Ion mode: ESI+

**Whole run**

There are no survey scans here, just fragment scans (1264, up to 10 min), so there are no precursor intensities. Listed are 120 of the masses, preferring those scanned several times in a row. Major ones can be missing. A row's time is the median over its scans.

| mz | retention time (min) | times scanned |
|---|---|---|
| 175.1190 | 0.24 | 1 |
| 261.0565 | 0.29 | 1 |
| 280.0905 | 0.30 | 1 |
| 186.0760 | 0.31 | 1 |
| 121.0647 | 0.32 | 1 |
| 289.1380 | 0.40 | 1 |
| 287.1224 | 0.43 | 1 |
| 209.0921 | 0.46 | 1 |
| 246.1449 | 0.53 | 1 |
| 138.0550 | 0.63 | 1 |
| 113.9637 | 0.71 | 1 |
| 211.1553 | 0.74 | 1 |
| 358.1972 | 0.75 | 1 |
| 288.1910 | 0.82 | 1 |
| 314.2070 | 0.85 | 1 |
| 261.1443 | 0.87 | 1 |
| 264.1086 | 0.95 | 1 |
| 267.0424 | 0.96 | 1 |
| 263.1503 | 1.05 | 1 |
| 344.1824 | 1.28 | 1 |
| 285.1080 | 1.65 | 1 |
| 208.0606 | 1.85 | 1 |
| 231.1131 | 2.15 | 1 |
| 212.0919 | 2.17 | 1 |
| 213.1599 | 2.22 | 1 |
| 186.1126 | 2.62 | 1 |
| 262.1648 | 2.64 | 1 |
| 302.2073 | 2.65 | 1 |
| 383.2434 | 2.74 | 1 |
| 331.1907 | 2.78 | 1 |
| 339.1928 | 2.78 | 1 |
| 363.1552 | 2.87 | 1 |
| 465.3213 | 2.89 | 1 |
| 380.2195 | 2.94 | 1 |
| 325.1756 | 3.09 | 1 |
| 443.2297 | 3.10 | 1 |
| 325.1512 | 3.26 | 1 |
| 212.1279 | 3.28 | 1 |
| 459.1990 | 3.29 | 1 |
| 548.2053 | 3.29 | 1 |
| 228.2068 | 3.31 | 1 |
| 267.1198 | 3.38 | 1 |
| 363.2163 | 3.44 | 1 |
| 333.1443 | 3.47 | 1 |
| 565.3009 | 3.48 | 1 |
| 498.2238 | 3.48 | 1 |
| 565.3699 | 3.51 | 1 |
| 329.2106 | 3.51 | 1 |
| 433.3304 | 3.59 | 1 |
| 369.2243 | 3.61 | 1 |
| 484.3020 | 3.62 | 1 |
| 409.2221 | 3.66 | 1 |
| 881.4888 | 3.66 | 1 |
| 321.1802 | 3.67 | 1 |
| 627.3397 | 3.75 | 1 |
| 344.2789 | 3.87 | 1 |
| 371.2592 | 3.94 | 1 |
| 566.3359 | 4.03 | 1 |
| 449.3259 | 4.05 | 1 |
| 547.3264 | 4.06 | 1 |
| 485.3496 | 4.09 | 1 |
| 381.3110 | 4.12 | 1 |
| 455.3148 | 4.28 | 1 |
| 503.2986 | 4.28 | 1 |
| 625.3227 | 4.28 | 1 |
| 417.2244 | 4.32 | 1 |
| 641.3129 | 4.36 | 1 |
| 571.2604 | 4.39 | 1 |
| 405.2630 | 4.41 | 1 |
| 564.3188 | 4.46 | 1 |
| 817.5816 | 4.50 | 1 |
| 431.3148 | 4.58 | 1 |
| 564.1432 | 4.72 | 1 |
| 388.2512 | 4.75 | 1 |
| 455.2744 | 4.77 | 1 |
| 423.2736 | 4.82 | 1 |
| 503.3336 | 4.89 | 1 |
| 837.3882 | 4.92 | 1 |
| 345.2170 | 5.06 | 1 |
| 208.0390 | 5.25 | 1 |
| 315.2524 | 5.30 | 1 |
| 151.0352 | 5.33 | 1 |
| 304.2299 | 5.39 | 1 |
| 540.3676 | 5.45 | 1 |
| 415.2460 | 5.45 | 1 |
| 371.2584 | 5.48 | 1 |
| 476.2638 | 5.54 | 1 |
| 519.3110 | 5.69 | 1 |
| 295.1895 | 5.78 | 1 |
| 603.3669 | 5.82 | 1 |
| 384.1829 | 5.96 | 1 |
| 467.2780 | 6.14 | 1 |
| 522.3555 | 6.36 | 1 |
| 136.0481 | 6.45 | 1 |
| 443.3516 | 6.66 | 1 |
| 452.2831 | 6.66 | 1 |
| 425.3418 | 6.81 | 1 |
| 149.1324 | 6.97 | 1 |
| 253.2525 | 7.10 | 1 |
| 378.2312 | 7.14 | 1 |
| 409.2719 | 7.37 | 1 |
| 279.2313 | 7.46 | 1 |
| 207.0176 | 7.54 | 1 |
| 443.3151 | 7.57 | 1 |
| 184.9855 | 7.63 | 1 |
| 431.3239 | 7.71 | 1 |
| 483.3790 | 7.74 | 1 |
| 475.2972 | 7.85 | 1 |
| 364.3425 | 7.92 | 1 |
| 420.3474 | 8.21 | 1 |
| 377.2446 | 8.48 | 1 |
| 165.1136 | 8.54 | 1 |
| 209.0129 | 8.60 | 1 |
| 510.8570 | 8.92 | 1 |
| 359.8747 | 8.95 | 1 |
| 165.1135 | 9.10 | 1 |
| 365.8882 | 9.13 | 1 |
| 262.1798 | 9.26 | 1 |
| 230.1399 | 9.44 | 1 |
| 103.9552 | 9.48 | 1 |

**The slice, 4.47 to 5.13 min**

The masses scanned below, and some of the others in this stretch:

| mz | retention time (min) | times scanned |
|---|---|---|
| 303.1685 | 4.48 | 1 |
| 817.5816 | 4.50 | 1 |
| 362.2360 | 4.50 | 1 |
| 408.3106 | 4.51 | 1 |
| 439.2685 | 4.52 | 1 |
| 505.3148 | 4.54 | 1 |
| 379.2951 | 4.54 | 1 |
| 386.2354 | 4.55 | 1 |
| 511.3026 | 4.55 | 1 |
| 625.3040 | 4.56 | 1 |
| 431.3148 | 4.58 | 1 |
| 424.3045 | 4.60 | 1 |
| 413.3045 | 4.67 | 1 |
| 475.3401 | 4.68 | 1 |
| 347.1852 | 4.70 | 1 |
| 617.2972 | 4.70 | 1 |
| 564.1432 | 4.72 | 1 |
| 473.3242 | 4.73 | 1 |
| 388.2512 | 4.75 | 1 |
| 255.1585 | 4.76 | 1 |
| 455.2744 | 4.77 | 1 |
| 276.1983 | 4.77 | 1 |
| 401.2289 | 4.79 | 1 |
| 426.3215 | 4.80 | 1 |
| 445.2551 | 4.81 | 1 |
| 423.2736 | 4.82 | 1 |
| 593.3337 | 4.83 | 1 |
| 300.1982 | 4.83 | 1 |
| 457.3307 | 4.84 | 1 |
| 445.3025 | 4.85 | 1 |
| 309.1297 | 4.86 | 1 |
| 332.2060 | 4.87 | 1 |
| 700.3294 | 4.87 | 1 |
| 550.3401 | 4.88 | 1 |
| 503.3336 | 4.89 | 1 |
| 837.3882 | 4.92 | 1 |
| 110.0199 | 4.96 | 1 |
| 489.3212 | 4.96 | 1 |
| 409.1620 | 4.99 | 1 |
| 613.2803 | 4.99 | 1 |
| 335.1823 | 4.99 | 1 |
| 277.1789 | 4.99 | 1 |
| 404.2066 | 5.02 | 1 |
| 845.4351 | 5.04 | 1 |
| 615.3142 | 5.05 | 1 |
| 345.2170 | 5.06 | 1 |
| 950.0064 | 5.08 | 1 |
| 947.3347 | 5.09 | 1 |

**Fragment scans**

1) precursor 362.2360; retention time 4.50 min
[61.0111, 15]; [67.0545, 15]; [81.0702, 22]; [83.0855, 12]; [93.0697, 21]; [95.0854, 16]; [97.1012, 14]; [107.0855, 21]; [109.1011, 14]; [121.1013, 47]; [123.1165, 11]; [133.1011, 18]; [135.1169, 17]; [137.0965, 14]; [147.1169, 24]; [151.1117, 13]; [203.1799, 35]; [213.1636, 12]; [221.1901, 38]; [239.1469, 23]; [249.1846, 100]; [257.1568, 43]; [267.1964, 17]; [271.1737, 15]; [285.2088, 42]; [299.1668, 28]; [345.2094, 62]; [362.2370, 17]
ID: Ion formula probably C18H36NO4S+. Confidence 0.78.
Fragment ions: m/z 61.0111 C2H5S+ | m/z 67.0545 C5H7+ | m/z 81.0702 C6H9+ | m/z 83.0855 C6H11+ | m/z 93.0697 C7H9+ | m/z 95.0854 C7H11+ | m/z 97.1012 C7H13+ | m/z 107.0855 C8H11+ | m/z 109.1011 C8H13+ | m/z 121.1013 C9H13+ | m/z 123.1165 C9H15+ | m/z 133.1011 C10H13+ | m/z 135.1169 C10H15+ | m/z 137.0965 C9H13O+ | m/z 147.1169 C11H15+ | m/z 151.1117 C10H15O+ | m/z 203.1799 C15H23+ | m/z 213.1636 C16H21+ | m/z 221.1901 C15H25O+ | m/z 249.1846 C16H25O2+ | m/z 257.1568 C14H25O2S+ | m/z 267.1964 C16H27O3+ | m/z 271.1737 C15H27O2S+ (C3H9NO2 lost) | m/z 299.1668 C16H27O3S+ | m/z 345.2094 C18H33O4S+ (NH3 lost) | m/z 362.2370 C18H36NO4S+ precursor

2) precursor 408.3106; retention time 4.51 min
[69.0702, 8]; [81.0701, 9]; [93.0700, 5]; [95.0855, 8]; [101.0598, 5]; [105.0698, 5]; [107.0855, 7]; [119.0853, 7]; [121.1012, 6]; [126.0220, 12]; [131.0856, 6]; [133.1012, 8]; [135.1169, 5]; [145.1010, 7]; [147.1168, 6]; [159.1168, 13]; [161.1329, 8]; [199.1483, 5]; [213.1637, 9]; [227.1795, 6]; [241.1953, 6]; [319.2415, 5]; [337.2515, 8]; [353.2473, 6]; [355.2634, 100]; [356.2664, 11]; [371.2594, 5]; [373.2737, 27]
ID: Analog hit: ChenoDeoxyCholic acid | CC(CCC(=O)O)C1CCC2C3C(O)CC4CC(O)CCC4(C)C3CCC12C | [M+NH4]+ | delta -2.0157 | -H2. Likely C24H38O4, observed as [M+NH4]+. Suggests two fewer hydrogens (one more ring or double bond). Treat the relationship as a lead only.
Fragment ions: m/z 69.0702 C5H9+ | m/z 81.0701 C6H9+ | m/z 93.0700 C7H9+ | m/z 95.0855 C7H11+ | m/z 101.0598 C5H9O2+ | m/z 105.0698 C8H9+ | m/z 107.0855 C8H11+ | m/z 119.0853 C9H11+ | m/z 121.1012 C9H13+ | m/z 131.0856 C10H11+ | m/z 133.1012 C10H13+ | m/z 135.1169 C10H15+ | m/z 145.1010 C11H13+ | m/z 147.1168 C11H15+ | m/z 159.1168 C12H15+ | m/z 161.1329 C12H17+ | m/z 199.1483 C15H19+ | m/z 213.1637 C16H21+ | m/z 319.2415 C24H31+ | m/z 337.2515 C24H33O+ | m/z 355.2634 C24H35O2+ (2 H2O + NH3 lost) | m/z 373.2737 C24H37O3+ (H2O + NH3 lost)

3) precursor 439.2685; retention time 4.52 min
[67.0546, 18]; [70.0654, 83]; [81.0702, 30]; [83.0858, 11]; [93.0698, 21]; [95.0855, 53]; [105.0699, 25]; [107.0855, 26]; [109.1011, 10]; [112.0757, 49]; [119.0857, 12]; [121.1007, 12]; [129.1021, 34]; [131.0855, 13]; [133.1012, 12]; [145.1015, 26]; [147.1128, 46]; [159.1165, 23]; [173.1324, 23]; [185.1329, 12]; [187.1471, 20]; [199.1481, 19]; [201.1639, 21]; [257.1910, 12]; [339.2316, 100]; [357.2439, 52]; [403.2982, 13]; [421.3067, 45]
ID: Small ions: 173.1324 C13H17+, 159.1165 C12H15+, 147.1128 C6H15N2O2+, 145.1015 C11H13+, 133.1012 C10H13+, 131.0855 C10H11+, 121.1007 C9H13+, 119.0857 C9H11+, 112.0757 C6H10NO+, 109.1011 C8H13+, 107.0855 C8H11+, 105.0699 C8H9+, 95.0855 C7H11+, 93.0698 C7H9+, 83.0858 C6H11+, 81.0702 C6H9+, 70.0654 C4H8N+, 67.0546 C5H7+.

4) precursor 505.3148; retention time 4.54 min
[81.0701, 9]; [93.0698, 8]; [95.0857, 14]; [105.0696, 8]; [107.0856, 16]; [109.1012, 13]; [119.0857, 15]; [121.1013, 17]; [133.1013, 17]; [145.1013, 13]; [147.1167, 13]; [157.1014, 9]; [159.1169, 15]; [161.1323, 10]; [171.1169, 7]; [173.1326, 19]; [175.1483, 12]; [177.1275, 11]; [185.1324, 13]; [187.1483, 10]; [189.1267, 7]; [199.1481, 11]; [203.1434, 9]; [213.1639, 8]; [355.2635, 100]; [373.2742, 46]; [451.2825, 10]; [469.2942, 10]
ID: Level 3: related to the [M+H]+ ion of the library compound, CC(CCC(=O)OCC=CCO)C1CCC2C3C(=O)CC4CC(O)CCC4(C)C3CCC12C, with +CO2 (+43.9898 Da). That gives C29H44O7 ([M+H]+). The link is tentative.
Fragment ions: m/z 93.0698 C7H9+ | m/z 95.0857 C7H11+ | m/z 105.0696 C8H9+ | m/z 107.0856 C8H11+ | m/z 109.1012 C8H13+ | m/z 119.0857 C9H11+ | m/z 121.1013 C9H13+ | m/z 133.1013 C10H13+ | m/z 145.1013 C11H13+ | m/z 147.1167 C11H15+ | m/z 157.1014 C12H13+ | m/z 159.1169 C12H15+ | m/z 161.1323 C12H17+ | m/z 171.1169 C13H15+ | m/z 173.1326 C13H17+ | m/z 175.1483 C13H19+ | m/z 185.1324 C14H17+ | m/z 187.1483 C14H19+ | m/z 199.1481 C15H19+ | m/z 203.1434 C14H19O+ | m/z 213.1639 C16H21+ | m/z 355.2635 C24H35O2+ | m/z 373.2742 C24H37O3+

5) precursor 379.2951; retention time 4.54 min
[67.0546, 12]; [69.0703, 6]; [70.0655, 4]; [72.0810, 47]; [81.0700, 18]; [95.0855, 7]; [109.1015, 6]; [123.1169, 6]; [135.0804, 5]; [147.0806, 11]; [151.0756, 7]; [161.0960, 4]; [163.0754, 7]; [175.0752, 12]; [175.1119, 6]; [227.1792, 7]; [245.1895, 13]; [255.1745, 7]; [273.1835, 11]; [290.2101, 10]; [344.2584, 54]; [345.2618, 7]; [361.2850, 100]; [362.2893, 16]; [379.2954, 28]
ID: Ion C22H39N2O3+, likely [M+H]+ of C22H38N2O3; structure open. Confidence 0.89.
Fragment ions: m/z 67.0546 C5H7+ | m/z 69.0703 C5H9+ | m/z 70.0655 C4H8N+ | m/z 72.0810 C4H10N+ | m/z 81.0700 C6H9+ | m/z 95.0855 C7H11+ | m/z 109.1015 C8H13+ | m/z 123.1169 C9H15+ | m/z 135.0804 C9H11O+ | m/z 147.0806 C10H11O+ | m/z 151.0756 C9H11O2+ | m/z 161.0960 C11H13O+ | m/z 163.0754 C10H11O2+ | m/z 175.0752 C11H11O2+ | m/z 175.1119 C12H15O+ | m/z 245.1895 C17H25O+ | m/z 344.2584 C22H34NO2+ (H2O + NH3 lost) | m/z 361.2850 C22H37N2O2+ (H2O lost) | m/z 379.2954 C22H39N2O3+ precursor

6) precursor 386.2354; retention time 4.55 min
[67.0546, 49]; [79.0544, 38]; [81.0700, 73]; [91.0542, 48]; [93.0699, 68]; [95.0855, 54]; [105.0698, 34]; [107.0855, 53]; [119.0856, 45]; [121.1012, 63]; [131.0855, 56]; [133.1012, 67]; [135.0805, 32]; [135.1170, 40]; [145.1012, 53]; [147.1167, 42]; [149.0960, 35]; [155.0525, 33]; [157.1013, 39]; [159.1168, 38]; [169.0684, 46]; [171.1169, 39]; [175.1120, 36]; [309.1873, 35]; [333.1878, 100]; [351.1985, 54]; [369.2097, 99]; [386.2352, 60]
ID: Ion formula C20H36NO4S+; adduct and structure open. Confidence 0.92.
Fragment ions: m/z 67.0546 C5H7+ | m/z 79.0544 C6H7+ | m/z 81.0700 C6H9+ | m/z 91.0542 C7H7+ | m/z 93.0699 C7H9+ | m/z 95.0855 C7H11+ | m/z 105.0698 C8H9+ | m/z 107.0855 C8H11+ | m/z 119.0856 C9H11+ | m/z 121.1012 C9H13+ | m/z 131.0855 C10H11+ | m/z 133.1012 C10H13+ | m/z 135.0805 C9H11O+ | m/z 135.1170 C10H15+ | m/z 145.1012 C11H13+ | m/z 147.1167 C11H15+ | m/z 149.0960 C10H13O+ | m/z 155.0525 C8H11OS+ | m/z 157.1013 C12H13+ | m/z 159.1168 C12H15+ | m/z 169.0684 C9H13OS+ | m/z 171.1169 C13H15+ | m/z 175.1120 C12H15O+ | m/z 309.1873 C18H29O2S+ (C2H7NO2 lost) | m/z 333.1878 C20H29O2S+ (2 H2O + NH3 lost) | m/z 351.1985 C20H31O3S+ (H2O + NH3 lost) | m/z 369.2097 C20H33O4S+ (NH3 lost) | m/z 386.2352 C20H36NO4S+ precursor

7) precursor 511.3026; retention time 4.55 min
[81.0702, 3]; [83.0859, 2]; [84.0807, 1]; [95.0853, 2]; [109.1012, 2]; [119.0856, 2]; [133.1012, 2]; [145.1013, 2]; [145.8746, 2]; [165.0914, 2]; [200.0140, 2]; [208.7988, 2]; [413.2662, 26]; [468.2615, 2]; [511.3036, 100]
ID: Ion C29H44NaO6+, likely [M+Na]+ of C29H44O6; structure open. Confidence 0.91.
Fragment ions: m/z 81.0702 C6H9+ | m/z 83.0859 C6H11+ | m/z 95.0853 C7H11+ | m/z 109.1012 C8H13+ | m/z 119.0856 C9H11+ | m/z 133.1012 C10H13+ | m/z 145.1013 C11H13+ | m/z 165.0914 C10H13O2+ | m/z 413.2662 C24H38NaO4+ (C5H6O2 lost) | m/z 511.3036 C29H44NaO6+ precursor

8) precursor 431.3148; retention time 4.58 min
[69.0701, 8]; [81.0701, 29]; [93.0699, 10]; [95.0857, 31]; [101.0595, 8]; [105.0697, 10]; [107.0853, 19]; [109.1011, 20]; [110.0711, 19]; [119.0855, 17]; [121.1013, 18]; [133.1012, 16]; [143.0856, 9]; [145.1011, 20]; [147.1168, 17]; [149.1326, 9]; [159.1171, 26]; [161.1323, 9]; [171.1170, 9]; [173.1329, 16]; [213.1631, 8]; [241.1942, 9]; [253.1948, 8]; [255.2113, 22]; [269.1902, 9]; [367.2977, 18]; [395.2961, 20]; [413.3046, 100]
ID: Likely CC(CCCC(CO)C(=O)O)C1CCC2C3C(O)CC4CC(O)CCC4(C)C3CC(O)C12C or a close isomer (C27H46O6, [M+H-2H2O]+). Confidence 0.87. Class: Steroids and steroid derivatives.
Fragment ions: m/z 69.0701 C5H9+ | m/z 81.0701 C6H9+ | m/z 93.0699 C7H9+ | m/z 95.0857 C7H11+ | m/z 101.0595 C5H9O2+ | m/z 105.0697 C8H9+ | m/z 107.0853 C8H11+ | m/z 109.1011 C8H13+ | m/z 119.0855 C9H11+ | m/z 121.1013 C9H13+ | m/z 133.1012 C10H13+ | m/z 143.0856 C11H11+ | m/z 145.1011 C11H13+ | m/z 147.1168 C11H15+ | m/z 149.1326 C11H17+ | m/z 159.1171 C12H15+ | m/z 161.1323 C12H17+ | m/z 171.1170 C13H15+ | m/z 173.1329 C13H17+ | m/z 213.1631 C16H21+ | m/z 241.1942 C18H25+ | m/z 253.1948 C19H25+ | m/z 255.2113 C19H27+ | m/z 269.1902 C19H25O+ | m/z 395.2961 C27H39O2+ (2 H2O lost) | m/z 413.3046 C27H41O3+ (H2O lost)
Possible structures for C27H46O6 [M+H-2H2O]+ (probability): CC(CCCC(CO)C(=O)O)C1CCC2C3C(O)CC4CC(O)CCC4(C)C3CC(O)C12C 0.31 | CC(CCC(O)C(C)C(=O)O)C1CCC2C3C(O)CC4CC(O)CCC4(C)C3CC(O)C12C 0.07 | CC(CC(O)CC(C)C1CCC2C3C(O)CC4CC(O)CCC4(C)C3CC(O)C12C)C(=O)O 0.04 | something else 0.58

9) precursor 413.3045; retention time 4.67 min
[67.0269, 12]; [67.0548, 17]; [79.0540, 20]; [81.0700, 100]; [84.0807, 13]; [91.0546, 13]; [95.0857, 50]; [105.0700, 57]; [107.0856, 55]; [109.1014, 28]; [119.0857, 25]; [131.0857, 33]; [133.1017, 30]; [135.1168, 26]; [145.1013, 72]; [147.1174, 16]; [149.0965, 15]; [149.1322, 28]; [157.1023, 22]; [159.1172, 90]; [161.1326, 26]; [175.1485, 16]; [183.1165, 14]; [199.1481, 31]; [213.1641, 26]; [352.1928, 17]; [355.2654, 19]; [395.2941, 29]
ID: Formula only (level 4): ion C27H41O3+; adduct uncertain.
Fragment ions: m/z 67.0548 C5H7+ | m/z 79.0540 C6H7+ | m/z 81.0700 C6H9+ | m/z 91.0546 C7H7+ | m/z 95.0857 C7H11+ | m/z 105.0700 C8H9+ | m/z 107.0856 C8H11+ | m/z 109.1014 C8H13+ | m/z 119.0857 C9H11+ | m/z 131.0857 C10H11+ | m/z 133.1017 C10H13+ | m/z 135.1168 C10H15+ | m/z 145.1013 C11H13+ | m/z 147.1174 C11H15+ | m/z 149.0965 C10H13O+ | m/z 149.1322 C11H17+ | m/z 159.1172 C12H15+ | m/z 161.1326 C12H17+ | m/z 175.1485 C13H19+ | m/z 183.1165 C14H15+ | m/z 199.1481 C15H19+ | m/z 213.1641 C16H21+ | m/z 395.2941 C27H39O2+ (H2O lost)

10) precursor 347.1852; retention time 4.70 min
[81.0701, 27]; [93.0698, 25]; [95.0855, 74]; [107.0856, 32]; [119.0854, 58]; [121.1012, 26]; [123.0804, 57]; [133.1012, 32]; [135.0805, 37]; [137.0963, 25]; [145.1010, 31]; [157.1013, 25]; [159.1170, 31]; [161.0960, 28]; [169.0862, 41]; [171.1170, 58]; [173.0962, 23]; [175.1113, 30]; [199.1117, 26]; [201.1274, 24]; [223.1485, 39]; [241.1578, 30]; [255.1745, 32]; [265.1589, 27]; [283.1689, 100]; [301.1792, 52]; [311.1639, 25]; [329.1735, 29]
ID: Ion formula C20H27O5+; adduct and structure open. Confidence 1.00.
Fragment ions: m/z 81.0701 C6H9+ | m/z 93.0698 C7H9+ | m/z 95.0855 C7H11+ | m/z 107.0856 C8H11+ | m/z 119.0854 C9H11+ | m/z 121.1012 C9H13+ | m/z 123.0804 C8H11O+ | m/z 133.1012 C10H13+ | m/z 135.0805 C9H11O+ | m/z 137.0963 C9H13O+ | m/z 145.1010 C11H13+ | m/z 157.1013 C12H13+ | m/z 159.1170 C12H15+ | m/z 161.0960 C11H13O+ | m/z 169.0862 C9H13O3+ | m/z 171.1170 C13H15+ | m/z 173.0962 C12H13O+ | m/z 175.1113 C12H15O+ | m/z 199.1117 C14H15O+ | m/z 201.1274 C14H17O+ | m/z 223.1485 C17H19+ | m/z 241.1578 C17H21O+ | m/z 255.1745 C18H23O+ (C2H4O4 lost) | m/z 265.1589 C19H21O+ | m/z 283.1689 C19H23O2+ (CH2O2 + H2O lost) | m/z 301.1792 C19H25O3+ (CH2O2 lost) | m/z 311.1639 C20H23O3+ (2 H2O lost) | m/z 329.1735 C20H25O4+ (H2O lost)

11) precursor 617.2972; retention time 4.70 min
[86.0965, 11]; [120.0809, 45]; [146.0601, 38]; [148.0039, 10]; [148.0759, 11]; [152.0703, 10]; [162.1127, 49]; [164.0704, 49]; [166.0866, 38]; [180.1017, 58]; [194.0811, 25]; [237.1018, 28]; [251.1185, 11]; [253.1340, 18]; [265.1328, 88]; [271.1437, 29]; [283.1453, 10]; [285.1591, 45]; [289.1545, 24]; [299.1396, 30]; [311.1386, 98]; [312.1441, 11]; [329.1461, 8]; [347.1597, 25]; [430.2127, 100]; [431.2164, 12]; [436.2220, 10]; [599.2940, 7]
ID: Ion C34H41N4O7+, likely [M+H]+ of C34H40N4O7; structure open. Confidence 0.97.
Fragment ions: m/z 86.0965 C5H12N+ | m/z 120.0809 C8H10N+ | m/z 146.0601 C9H8NO+ | m/z 148.0759 C9H10NO+ | m/z 152.0703 C8H10NO2+ | m/z 162.1127 C7H16NO3+ | m/z 164.0704 C9H10NO2+ | m/z 166.0866 C9H12NO2+ | m/z 180.1017 C10H14NO2+ | m/z 194.0811 C10H12NO3+ | m/z 237.1018 C15H13N2O+ | m/z 251.1185 C16H15N2O+ | m/z 253.1340 C16H17N2O+ | m/z 265.1328 C17H17N2O+ | m/z 271.1437 C16H19N2O2+ | m/z 283.1453 C17H19N2O2+ | m/z 285.1591 C17H21N2O2+ | m/z 289.1545 C16H21N2O3+ | m/z 299.1396 C17H19N2O3+ | m/z 311.1386 C18H19N2O3+ | m/z 329.1461 C13H21N4O6+ | m/z 347.1597 C18H23N2O5+ | m/z 430.2127 C26H28N3O3+ | m/z 436.2220 C25H30N3O4+
Possible structures for C34H40N4O7 [M+H]+ (probability): C=CC1=C(C)C(Cc2[nH]c(C3c4[nH]c(Cc5[nH]c(C=O)c(C)c5CC)c(C)c4C(O)C3C(=O)O)c(CCC(=O)O)c2C)NC1=O (in silico) 0.11 | something else 0.89

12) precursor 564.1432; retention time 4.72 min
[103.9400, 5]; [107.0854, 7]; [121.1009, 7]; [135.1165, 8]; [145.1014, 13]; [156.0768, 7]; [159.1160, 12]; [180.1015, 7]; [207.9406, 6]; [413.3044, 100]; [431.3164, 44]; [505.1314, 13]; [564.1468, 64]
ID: Small ions: 156.0768 C6H10N3O2+, 145.1014 C11H13+, 135.1165 C10H15+, 121.1009 C9H13+, 107.0854 C8H11+.

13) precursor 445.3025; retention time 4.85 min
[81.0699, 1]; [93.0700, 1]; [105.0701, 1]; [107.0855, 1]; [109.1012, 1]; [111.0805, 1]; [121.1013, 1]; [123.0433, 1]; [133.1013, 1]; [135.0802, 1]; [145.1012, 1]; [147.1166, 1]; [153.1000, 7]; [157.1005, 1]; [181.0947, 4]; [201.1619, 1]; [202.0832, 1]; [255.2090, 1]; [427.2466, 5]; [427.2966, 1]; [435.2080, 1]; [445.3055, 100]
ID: Small ions: 157.1005 C12H13+, 147.1166 C11H15+, 145.1012 C11H13+, 133.1013 C10H13+, 121.1013 C9H13+, 111.0805 C7H11O+, 109.1012 C8H13+, 107.0855 C8H11+, 105.0701 C8H9+, 93.0700 C7H9+, 81.0699 C6H9+.

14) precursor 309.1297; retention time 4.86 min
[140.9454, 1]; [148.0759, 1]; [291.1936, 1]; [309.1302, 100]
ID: Ion formula probably C14H22NaO6+. Another ion of the same compound would help confirm this.

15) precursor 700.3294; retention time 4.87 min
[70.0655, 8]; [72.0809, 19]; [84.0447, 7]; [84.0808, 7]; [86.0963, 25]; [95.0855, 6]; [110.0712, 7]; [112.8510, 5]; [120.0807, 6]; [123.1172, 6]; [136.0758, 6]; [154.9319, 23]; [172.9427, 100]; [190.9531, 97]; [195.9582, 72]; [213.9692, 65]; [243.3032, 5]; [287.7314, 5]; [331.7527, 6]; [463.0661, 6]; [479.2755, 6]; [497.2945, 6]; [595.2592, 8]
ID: Small ions: 136.0758 C8H10NO+, 123.1172 C9H15+, 120.0807 C8H10N+, 110.0712 C5H8N3+, 95.0855 C7H11+, 86.0963 C5H12N+, 84.0808 C5H10N+, 84.0447 C4H6NO+, 72.0809 C4H10N+, 70.0655 C4H8N+.

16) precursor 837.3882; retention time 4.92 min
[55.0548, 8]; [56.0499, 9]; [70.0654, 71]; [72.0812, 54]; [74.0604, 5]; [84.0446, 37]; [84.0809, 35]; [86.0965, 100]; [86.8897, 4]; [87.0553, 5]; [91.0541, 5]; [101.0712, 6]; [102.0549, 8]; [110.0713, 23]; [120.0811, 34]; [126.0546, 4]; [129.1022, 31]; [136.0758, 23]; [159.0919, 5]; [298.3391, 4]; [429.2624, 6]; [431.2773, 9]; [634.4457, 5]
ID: Small ions: 136.0758 C8H10NO+, 129.1022 C6H13N2O+, 120.0811 C8H10N+, 110.0713 C5H8N3+, 102.0549 C4H8NO2+, 101.0712 C4H9N2O+, 91.0541 C7H7+, 86.0965 C5H12N+, 84.0809 C5H10N+, 84.0446 C4H6NO+, 74.0604 C3H8NO+, 72.0812 C4H10N+, 70.0654 C4H8N+, 56.0499 C3H6N+, 55.0548 C4H7+.

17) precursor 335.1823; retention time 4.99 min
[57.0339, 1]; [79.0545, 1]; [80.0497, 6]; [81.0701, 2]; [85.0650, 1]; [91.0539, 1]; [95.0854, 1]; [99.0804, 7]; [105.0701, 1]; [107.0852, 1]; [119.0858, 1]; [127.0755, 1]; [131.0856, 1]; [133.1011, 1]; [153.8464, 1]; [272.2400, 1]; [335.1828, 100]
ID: Ion C17H28NaO5+, likely [M+Na]+ of C17H28O5; structure open. Another ion of the same compound would help confirm this. Confidence 0.87.
Fragment ions: m/z 57.0339 C3H5O+ | m/z 79.0545 C6H7+ | m/z 81.0701 C6H9+ | m/z 85.0650 C5H9O+ | m/z 91.0539 C7H7+ | m/z 95.0854 C7H11+ | m/z 99.0804 C6H11O+ | m/z 105.0701 C8H9+ | m/z 107.0852 C8H11+ | m/z 119.0858 C9H11+ | m/z 127.0755 C7H11O2+ | m/z 131.0856 C10H11+ | m/z 133.1011 C10H13+ | m/z 335.1828 C17H28NaO5+ precursor

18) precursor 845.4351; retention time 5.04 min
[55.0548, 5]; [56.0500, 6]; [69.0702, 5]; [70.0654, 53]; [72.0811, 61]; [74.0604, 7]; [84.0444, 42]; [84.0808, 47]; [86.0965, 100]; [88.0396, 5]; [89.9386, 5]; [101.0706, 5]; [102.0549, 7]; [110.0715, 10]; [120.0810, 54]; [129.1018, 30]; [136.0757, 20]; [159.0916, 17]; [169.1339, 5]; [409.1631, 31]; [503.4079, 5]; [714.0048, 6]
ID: Small ions: 159.0916 C10H11N2+, 136.0757 C8H10NO+, 120.0810 C8H10N+, 102.0549 C4H8NO2+, 101.0706 C4H9N2O+, 88.0396 C3H6NO2+, 86.0965 C5H12N+, 84.0808 C5H10N+, 84.0444 C4H6NO+, 74.0604 C3H8NO+, 72.0811 C4H10N+, 70.0654 C4H8N+, 56.0500 C3H6N+.

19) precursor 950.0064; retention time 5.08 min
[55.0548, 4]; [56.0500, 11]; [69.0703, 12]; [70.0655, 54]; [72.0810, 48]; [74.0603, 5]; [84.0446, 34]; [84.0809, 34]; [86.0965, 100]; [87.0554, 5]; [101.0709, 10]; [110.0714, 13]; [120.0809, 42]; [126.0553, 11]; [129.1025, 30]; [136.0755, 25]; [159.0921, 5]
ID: Small ions: 159.0921 C10H11N2+, 129.1025 C6H13N2O+, 126.0553 C6H8NO2+, 120.0809 C8H10N+, 110.0714 C5H8N3+, 101.0709 C4H9N2O+, 86.0965 C5H12N+, 84.0809 C5H10N+, 84.0446 C4H6NO+, 72.0810 C4H10N+, 70.0655 C4H8N+, 69.0703 C5H9+, 56.0500 C3H6N+.

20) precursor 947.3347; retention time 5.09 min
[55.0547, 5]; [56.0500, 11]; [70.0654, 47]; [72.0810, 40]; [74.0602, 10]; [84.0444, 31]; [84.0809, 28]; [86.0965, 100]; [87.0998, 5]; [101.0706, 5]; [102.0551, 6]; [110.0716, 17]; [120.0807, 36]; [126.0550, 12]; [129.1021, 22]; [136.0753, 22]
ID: Small ions: 126.0550 C6H8NO2+, 120.0807 C8H10N+, 102.0551 C4H8NO2+, 101.0706 C4H9N2O+, 86.0965 C5H12N+, 84.0809 C5H10N+, 84.0444 C4H6NO+, 74.0602 C3H8NO+, 72.0810 C4H10N+, 70.0654 C4H8N+, 56.0500 C3H6N+, 55.0547 C4H7+.

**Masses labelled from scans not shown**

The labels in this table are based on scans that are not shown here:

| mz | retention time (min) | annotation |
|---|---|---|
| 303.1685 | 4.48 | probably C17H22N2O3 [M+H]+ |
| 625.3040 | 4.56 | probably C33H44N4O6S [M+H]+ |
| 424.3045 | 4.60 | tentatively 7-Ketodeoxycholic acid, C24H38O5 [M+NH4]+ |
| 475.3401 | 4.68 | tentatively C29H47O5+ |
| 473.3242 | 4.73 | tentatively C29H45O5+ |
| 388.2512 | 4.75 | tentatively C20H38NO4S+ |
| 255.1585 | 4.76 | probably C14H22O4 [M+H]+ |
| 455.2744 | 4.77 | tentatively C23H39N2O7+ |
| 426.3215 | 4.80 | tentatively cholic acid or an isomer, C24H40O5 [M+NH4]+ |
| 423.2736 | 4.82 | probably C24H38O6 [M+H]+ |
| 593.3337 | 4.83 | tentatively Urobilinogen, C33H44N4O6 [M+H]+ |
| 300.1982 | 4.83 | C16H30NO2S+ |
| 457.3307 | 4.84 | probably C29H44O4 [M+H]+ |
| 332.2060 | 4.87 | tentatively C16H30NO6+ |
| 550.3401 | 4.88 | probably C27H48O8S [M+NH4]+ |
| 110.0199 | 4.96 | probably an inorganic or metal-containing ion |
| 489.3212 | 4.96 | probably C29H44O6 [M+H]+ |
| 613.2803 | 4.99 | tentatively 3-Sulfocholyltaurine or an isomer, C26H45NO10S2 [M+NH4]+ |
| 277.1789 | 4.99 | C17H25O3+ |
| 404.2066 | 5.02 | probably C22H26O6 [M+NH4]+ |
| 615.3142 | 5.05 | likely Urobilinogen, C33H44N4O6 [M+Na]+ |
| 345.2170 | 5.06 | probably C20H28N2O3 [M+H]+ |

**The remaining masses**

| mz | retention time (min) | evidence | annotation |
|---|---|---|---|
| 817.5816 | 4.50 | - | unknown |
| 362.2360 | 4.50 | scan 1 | tentatively C18H36NO4S+ |
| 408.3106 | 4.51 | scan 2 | probably C24H38O4 [M+NH4]+ |
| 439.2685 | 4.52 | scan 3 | unknown |
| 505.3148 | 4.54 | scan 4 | probably C29H44O7 [M+H]+ |
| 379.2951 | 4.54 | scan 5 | probably C22H38N2O3 [M+H]+ |
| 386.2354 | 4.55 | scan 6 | C20H36NO4S+ |
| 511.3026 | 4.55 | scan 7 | probably C29H44O6 [M+Na]+ |
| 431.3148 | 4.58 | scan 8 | likely CC(CCCC(CO)C(=O)O)C1CCC2C3C(O)CC4CC(O)CCC4(C)C3CC(O)C12C or an isomer, C27H46O6 [M+H-2H2O]+ |
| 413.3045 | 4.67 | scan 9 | C27H41O3+ |
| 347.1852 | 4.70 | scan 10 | C20H27O5+ |
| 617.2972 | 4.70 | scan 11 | probably C34H40N4O7 [M+H]+ |
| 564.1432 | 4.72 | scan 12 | unknown |
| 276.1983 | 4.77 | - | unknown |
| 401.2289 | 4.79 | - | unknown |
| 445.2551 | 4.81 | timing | probably [M+Na]+ of the molecule that gives 423.2736 (C24H38O6) |
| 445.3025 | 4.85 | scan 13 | unknown |
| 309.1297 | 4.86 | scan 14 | tentatively C14H22NaO6+ |
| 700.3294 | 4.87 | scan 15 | unknown |
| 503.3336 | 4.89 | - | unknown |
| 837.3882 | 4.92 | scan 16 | unknown |
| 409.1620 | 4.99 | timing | probably [M+Na]+ of the molecule that gives 404.2066 (C22H26O6) |
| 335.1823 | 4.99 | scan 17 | probably C17H28O5 [M+Na]+ |
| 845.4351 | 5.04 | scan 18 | unknown |
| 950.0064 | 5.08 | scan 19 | unknown |
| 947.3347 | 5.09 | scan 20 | unknown |

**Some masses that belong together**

- At 4.82 min, 2 masses probably come from one molecule, C24H38O6: 423.2736 [M+H]+ and 445.2551 [M+Na]+.
- At 5.02 min, 2 masses probably come from one molecule, C22H26O6: 404.2066 [M+NH4]+ and 409.1620 [M+Na]+.